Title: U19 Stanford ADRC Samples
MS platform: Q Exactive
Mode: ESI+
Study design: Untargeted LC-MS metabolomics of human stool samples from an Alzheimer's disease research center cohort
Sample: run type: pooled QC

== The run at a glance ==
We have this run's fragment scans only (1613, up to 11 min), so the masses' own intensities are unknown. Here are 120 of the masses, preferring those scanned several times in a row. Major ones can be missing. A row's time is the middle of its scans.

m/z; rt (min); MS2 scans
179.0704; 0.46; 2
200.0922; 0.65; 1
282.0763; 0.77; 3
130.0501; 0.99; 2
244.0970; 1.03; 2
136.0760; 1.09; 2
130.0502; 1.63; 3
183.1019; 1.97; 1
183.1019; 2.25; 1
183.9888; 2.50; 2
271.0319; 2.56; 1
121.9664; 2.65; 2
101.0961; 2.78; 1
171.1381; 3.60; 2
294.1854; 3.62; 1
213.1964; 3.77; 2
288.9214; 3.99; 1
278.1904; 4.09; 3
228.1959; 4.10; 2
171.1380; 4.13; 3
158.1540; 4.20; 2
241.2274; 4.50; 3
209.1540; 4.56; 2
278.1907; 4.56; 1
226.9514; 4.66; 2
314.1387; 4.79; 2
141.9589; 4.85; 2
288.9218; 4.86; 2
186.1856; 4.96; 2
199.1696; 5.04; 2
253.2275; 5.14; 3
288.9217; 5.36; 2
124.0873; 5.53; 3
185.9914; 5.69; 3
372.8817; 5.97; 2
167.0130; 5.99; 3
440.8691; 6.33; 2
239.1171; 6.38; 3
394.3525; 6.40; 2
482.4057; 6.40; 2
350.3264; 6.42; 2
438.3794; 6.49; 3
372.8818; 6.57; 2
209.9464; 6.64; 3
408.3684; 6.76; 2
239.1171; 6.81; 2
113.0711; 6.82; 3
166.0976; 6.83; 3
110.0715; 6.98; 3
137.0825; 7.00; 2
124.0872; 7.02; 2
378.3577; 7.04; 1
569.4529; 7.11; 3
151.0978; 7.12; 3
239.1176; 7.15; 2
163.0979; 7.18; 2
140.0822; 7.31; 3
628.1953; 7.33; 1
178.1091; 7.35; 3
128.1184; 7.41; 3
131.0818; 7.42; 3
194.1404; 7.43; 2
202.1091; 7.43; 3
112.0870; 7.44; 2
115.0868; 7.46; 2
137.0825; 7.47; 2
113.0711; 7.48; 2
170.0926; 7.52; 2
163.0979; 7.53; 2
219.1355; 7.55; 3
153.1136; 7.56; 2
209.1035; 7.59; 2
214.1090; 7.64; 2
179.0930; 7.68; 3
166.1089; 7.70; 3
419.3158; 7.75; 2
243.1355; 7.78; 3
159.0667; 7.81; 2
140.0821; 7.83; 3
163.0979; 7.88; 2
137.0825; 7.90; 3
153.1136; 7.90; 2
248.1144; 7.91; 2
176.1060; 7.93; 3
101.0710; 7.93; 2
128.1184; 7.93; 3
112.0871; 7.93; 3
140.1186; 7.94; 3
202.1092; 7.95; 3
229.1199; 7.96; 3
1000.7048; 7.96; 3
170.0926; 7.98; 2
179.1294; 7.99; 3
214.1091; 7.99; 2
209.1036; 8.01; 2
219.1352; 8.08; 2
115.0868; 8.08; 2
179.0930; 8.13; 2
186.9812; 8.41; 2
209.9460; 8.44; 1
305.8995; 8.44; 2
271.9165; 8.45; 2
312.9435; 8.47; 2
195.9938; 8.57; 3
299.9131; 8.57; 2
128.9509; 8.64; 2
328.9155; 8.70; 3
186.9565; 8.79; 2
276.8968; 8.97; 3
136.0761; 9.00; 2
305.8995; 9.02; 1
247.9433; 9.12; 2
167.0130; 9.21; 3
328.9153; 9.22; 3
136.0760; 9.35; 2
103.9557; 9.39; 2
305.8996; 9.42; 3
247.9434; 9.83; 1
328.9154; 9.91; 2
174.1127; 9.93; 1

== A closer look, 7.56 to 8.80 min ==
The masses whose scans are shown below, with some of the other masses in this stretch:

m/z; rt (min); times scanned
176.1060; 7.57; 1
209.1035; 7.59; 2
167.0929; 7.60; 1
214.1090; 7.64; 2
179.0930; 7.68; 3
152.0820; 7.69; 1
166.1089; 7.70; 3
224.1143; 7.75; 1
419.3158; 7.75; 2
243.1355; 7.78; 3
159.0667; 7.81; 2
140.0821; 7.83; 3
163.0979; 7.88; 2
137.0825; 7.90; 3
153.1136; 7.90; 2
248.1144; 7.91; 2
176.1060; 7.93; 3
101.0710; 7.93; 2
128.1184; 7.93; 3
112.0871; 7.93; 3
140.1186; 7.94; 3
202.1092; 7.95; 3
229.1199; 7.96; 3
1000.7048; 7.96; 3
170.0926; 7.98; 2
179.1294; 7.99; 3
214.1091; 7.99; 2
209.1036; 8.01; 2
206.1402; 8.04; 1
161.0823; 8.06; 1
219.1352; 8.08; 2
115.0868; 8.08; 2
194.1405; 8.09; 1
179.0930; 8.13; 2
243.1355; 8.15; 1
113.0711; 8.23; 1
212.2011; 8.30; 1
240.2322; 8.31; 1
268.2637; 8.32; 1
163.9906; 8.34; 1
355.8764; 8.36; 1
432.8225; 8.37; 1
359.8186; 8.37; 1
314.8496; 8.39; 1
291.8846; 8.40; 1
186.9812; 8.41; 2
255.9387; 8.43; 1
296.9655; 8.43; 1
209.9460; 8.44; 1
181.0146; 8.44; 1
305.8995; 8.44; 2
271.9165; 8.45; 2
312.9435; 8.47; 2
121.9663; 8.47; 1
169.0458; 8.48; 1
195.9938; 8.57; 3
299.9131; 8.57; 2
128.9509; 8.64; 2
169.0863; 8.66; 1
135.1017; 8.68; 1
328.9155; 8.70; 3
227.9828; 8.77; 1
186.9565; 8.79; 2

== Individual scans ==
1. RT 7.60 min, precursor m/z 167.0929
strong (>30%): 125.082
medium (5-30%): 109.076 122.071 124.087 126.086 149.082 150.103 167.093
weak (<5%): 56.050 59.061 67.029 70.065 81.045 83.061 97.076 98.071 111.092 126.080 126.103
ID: The ion is C7H11N4O+. (p = 0.98).
Assigned peaks: 59.061 C2H7N2+ | 109.076 C6H9N2+ | 122.071 C6H8N3+ | 124.087 C6H10N3+ | 125.082 C5H9N4+ | 149.082 C7H9N4+ | 167.093 C7H11N4O+ precursor

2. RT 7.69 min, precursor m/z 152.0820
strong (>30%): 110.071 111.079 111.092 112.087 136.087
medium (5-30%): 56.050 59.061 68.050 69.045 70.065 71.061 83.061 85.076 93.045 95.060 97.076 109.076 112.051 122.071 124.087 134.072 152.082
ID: The ion is C7H10N3O+. (p = 1.00).
Assigned peaks: 56.050 C3H6N+ | 59.061 C2H7N2+ | 68.050 C4H6N+ | 69.045 C3H5N2+ | 70.065 C4H8N+ | 71.061 C3H7N2+ | 83.061 C4H7N2+ | 85.076 C4H9N2+ | 93.045 C5H5N2+ | 95.060 C5H7N2+ | 97.076 C5H9N2+ | 109.076 C6H9N2+ | 110.071 C5H8N3+ | 112.051 C4H6N3O+ | 122.071 C6H8N3+ | 124.087 C6H10N3+ | 134.072 C7H8N3+ | 152.082 C7H10N3O+ precursor

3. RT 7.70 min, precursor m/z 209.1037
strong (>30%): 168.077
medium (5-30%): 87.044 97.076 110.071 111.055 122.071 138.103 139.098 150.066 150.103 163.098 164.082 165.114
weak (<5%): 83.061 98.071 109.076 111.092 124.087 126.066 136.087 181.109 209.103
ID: Best ion formula, uncertain: C9H13N4O2+. (p = 0.88).
Assigned peaks: 83.061 C4H7N2+ | 87.044 C4H7O2+ | 97.076 C5H9N2+ | 98.071 C4H8N3+ | 109.076 C6H9N2+ | 110.071 C5H8N3+ | 111.055 C5H7N2O+ | 111.092 C6H11N2+ | 122.071 C6H8N3+ | 124.087 C6H10N3+ | 136.087 C7H10N3+ | 138.103 C7H12N3+ | 139.098 C6H11N4+ | 150.066 C7H8N3O+ | 150.103 C8H12N3+ | 163.098 C8H11N4+ | 164.082 C8H10N3O+ | 165.114 C8H13N4+ | 168.077 C7H10N3O2+ | 181.109 C8H13N4O+ | 209.103 C9H13N4O2+ precursor

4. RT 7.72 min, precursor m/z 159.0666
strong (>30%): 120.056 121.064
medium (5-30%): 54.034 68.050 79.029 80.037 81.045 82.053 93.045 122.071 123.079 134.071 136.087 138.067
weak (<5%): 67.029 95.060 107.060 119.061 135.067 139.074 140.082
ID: Precursor ion composition C8H7N4+; no structure assigned.
Assigned peaks: 54.034 C3H4N+ | 79.029 C4H3N2+ | 80.037 C4H4N2+• | 81.045 C4H5N2+ | 93.045 C5H5N2+ | 120.056 C6H6N3+

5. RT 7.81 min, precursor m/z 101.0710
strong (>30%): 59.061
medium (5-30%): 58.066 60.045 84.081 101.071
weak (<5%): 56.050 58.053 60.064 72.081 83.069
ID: C4H9N2O+; most likely C4H8N2O as [M+H]+. No structure assigned. (p = 0.82).
Assigned peaks: 56.050 C3H6N+ | 58.066 C3H8N+ | 59.061 C2H7N2+ | 60.045 C2H6NO+ | 101.071 C4H9N2O+ precursor

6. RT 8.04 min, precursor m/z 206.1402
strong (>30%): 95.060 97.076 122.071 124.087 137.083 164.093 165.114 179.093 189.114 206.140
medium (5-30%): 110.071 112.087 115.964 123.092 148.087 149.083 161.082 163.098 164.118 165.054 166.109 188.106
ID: Best ion formula, uncertain: C10H16N5+. (p = 0.68).
Assigned peaks: 95.060 C5H7N2+ | 97.076 C5H9N2+ | 110.071 C5H8N3+ | 112.087 C5H10N3+ | 122.071 C6H8N3+ | 123.092 C7H11N2+ | 124.087 C6H10N3+ | 137.083 C6H9N4+ | 148.087 C8H10N3+ | 149.083 C7H9N4+ | 161.082 C8H9N4+ | 163.098 C8H11N4+ | 164.093 C7H10N5+ | 164.118 C9H14N3+ | 165.114 C8H13N4+ | 166.109 C7H12N5+ | 188.106 C10H12N4+• | 189.114 C10H13N4+ | 206.140 C10H16N5+ precursor

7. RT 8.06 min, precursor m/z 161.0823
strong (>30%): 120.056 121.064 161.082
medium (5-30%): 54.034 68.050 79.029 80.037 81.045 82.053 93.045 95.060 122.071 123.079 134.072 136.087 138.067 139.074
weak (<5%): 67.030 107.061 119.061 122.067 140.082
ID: The ion is C8H9N4+. (p = 1.00).
Assigned peaks: 54.034 C3H4N+ | 67.030 C3H3N2+ | 68.050 C4H6N+ | 79.029 C4H3N2+ | 80.037 C4H4N2+• | 81.045 C4H5N2+ | 93.045 C5H5N2+ | 95.060 C5H7N2+ | 119.061 C7H7N2+ | 120.056 C6H6N3+ | 121.064 C6H7N3+• | 122.071 C6H8N3+ | 134.072 C7H8N3+ | 161.082 C8H9N4+ precursor

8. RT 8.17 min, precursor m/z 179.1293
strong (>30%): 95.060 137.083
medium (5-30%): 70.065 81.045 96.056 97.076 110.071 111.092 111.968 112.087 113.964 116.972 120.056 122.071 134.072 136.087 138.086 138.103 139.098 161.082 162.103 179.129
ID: The ion is C9H15N4+. (p = 1.00).
Assigned peaks: 70.065 C4H8N+ | 81.045 C4H5N2+ | 95.060 C5H7N2+ | 96.056 C4H6N3+ | 97.076 C5H9N2+ | 110.071 C5H8N3+ | 111.092 C6H11N2+ | 112.087 C5H10N3+ | 120.056 C6H6N3+ | 122.071 C6H8N3+ | 134.072 C7H8N3+ | 136.087 C7H10N3+ | 137.083 C6H9N4+ | 138.103 C7H12N3+ | 139.098 C6H11N4+ | 162.103 C9H12N3+ | 179.129 C9H15N4+ precursor

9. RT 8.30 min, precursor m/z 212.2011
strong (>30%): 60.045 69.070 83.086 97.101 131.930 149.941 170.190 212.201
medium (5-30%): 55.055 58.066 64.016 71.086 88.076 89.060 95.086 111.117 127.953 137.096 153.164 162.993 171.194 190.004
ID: The ion is C13H26NO+. (p = 0.99).
Assigned peaks: 55.055 C4H7+ | 58.066 C3H8N+ | 60.045 C2H6NO+ | 69.070 C5H9+ | 71.086 C5H11+ | 83.086 C6H11+ | 88.076 C4H10NO+ | 95.086 C7H11+ | 97.101 C7H13+ | 111.117 C8H15+ | 153.164 C11H21+ | 170.190 C11H24N+ | 212.201 C13H26NO+ precursor

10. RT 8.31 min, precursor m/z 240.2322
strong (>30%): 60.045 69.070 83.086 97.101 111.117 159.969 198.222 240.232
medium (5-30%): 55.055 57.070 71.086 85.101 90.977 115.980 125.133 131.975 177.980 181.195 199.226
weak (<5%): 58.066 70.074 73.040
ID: The ion is C15H30NO+. (p = 1.00).
Assigned peaks: 55.055 C4H7+ | 57.070 C4H9+ | 58.066 C3H8N+ | 60.045 C2H6NO+ | 69.070 C5H9+ | 71.086 C5H11+ | 83.086 C6H11+ | 85.101 C6H13+ | 97.101 C7H13+ | 111.117 C8H15+ | 125.133 C9H17+ | 181.195 C13H25+ | 198.222 C13H28N+ | 240.232 C15H30NO+ precursor

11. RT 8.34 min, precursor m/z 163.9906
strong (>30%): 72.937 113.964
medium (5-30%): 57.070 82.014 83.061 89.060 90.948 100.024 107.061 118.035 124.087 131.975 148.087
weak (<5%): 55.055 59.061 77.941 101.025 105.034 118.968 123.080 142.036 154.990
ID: Reads as iron adduct ion (FeC5H6N3+). (p = 0.80)

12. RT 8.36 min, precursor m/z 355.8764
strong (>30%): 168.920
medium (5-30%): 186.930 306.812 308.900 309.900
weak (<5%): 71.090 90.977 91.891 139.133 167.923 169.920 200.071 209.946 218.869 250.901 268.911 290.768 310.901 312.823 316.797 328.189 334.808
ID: Reads as inorganic or metal-containing ion. (p = 0.80)

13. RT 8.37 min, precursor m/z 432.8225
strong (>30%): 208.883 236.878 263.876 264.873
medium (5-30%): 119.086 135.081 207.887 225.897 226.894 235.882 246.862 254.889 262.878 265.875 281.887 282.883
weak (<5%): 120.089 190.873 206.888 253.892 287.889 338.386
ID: Reads as inorganic or metal-containing ion. (p = 0.80)

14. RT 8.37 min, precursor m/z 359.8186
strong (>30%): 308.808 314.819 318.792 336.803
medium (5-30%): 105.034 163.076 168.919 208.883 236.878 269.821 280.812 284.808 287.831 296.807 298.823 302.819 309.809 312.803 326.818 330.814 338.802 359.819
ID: Reads as inorganic or metal-containing ion. (p = 0.80)

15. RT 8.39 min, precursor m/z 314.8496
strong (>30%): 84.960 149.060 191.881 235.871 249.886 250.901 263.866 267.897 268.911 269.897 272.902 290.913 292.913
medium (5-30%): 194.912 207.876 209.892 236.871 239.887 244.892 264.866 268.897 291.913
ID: Reads as inorganic or metal-containing ion. (p = 0.80)

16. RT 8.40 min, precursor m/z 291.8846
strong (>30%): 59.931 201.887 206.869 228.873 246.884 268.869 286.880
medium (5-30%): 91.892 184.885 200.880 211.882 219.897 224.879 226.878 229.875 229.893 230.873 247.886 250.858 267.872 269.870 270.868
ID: Reads as inorganic or metal-containing ion. (p = 0.80)

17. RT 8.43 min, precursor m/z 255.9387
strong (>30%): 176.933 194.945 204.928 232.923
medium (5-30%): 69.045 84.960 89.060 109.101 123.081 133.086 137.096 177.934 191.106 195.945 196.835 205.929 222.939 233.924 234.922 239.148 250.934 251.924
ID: Reads as inorganic or metal-containing ion. (p = 0.80)

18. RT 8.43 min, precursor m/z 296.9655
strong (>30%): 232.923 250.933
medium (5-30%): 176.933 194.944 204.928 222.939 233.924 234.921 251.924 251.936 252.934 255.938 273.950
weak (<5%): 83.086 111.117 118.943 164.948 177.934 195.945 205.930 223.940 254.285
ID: Reads as inorganic or metal-containing ion. (p = 0.80)

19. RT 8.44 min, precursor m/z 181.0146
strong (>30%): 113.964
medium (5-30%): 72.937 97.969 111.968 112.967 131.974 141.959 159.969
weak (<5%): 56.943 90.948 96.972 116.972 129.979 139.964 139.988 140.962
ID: Reads as inorganic or metal-containing ion. (p = 0.80)

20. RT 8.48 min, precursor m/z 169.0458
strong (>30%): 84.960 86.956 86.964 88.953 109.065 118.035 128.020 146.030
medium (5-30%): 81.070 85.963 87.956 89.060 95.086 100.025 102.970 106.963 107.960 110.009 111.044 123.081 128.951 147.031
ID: Small ions: 89.060 C4H9O2+.

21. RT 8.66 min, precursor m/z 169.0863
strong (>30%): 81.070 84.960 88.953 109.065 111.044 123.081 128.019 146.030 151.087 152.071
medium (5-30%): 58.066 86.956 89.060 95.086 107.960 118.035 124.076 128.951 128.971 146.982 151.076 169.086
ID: C9H13O3+; most likely C9H12O3 as [M+H]+. No structure assigned. Some main peaks are unassigned, so the spectrum may be mixed.

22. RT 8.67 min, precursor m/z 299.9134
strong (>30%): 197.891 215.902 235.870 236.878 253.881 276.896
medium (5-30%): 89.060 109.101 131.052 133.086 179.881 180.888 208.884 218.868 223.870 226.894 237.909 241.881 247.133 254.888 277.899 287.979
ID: Reads as inorganic or metal-containing ion. (p = 0.80)

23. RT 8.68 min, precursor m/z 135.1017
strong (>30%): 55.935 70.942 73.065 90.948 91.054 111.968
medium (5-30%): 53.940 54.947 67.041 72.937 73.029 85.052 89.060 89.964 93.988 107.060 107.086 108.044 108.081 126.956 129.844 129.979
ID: Likely 2-(2-Ethoxyethoxy)ethanol, CCOCCOCCO (C6H14O3, [M+H]+).

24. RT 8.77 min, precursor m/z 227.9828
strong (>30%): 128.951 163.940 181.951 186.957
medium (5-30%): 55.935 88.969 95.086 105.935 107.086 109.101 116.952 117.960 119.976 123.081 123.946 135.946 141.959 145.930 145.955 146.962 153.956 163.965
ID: Reads as inorganic or metal-containing ion. (p = 0.80)

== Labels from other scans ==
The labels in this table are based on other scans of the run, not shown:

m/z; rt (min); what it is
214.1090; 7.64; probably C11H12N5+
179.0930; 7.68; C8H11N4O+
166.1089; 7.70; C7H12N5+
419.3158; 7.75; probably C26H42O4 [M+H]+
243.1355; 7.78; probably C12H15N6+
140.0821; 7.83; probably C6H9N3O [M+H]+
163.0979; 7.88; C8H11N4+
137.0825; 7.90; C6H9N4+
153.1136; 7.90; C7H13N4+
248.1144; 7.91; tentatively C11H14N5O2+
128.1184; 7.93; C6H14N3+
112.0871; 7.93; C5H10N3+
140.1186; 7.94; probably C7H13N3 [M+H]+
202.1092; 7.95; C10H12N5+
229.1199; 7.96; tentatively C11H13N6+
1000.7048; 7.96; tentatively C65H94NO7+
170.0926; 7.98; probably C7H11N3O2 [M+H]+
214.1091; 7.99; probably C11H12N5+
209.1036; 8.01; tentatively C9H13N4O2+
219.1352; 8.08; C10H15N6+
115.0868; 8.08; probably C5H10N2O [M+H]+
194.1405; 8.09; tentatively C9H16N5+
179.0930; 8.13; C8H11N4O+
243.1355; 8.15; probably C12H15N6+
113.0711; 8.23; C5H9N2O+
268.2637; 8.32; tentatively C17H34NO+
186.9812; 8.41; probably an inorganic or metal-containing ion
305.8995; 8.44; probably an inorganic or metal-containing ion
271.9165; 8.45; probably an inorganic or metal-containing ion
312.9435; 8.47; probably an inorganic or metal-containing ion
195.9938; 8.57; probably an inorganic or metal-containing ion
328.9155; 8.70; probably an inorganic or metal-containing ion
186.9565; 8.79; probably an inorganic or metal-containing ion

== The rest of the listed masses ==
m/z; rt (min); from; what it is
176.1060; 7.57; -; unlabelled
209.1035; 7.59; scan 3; tentatively C9H13N4O2+
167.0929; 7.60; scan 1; C7H11N4O+
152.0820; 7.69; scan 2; C7H10N3O+
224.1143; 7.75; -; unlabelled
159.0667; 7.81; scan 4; C8H7N4+
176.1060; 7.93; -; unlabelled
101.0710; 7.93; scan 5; probably C4H8N2O [M+H]+
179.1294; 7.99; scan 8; C9H15N4+
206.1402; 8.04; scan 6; tentatively C10H16N5+
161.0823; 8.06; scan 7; C8H9N4+
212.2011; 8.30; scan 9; C13H26NO+
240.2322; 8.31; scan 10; C15H30NO+
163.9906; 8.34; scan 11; probably an iron adduct ion
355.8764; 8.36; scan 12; probably an inorganic or metal-containing ion
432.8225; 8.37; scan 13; probably an inorganic or metal-containing ion
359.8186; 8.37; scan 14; probably an inorganic or metal-containing ion
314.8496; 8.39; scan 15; probably an inorganic or metal-containing ion
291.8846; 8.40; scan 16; probably an inorganic or metal-containing ion
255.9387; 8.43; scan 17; probably an inorganic or metal-containing ion
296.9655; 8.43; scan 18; probably an inorganic or metal-containing ion
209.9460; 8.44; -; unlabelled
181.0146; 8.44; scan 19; probably an inorganic or metal-containing ion
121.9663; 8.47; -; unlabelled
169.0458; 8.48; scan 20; unlabelled
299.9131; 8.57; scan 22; probably an inorganic or metal-containing ion
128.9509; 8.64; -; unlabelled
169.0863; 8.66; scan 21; probably C9H12O3 [M+H]+ (the spectrum may be mixed)
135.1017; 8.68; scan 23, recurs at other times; likely 2-(2-Ethoxyethoxy)ethanol, C6H14O3 [M+H]+, usually a lab contaminant (perhaps background, or a peak's tail)
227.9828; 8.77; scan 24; probably an inorganic or metal-containing ion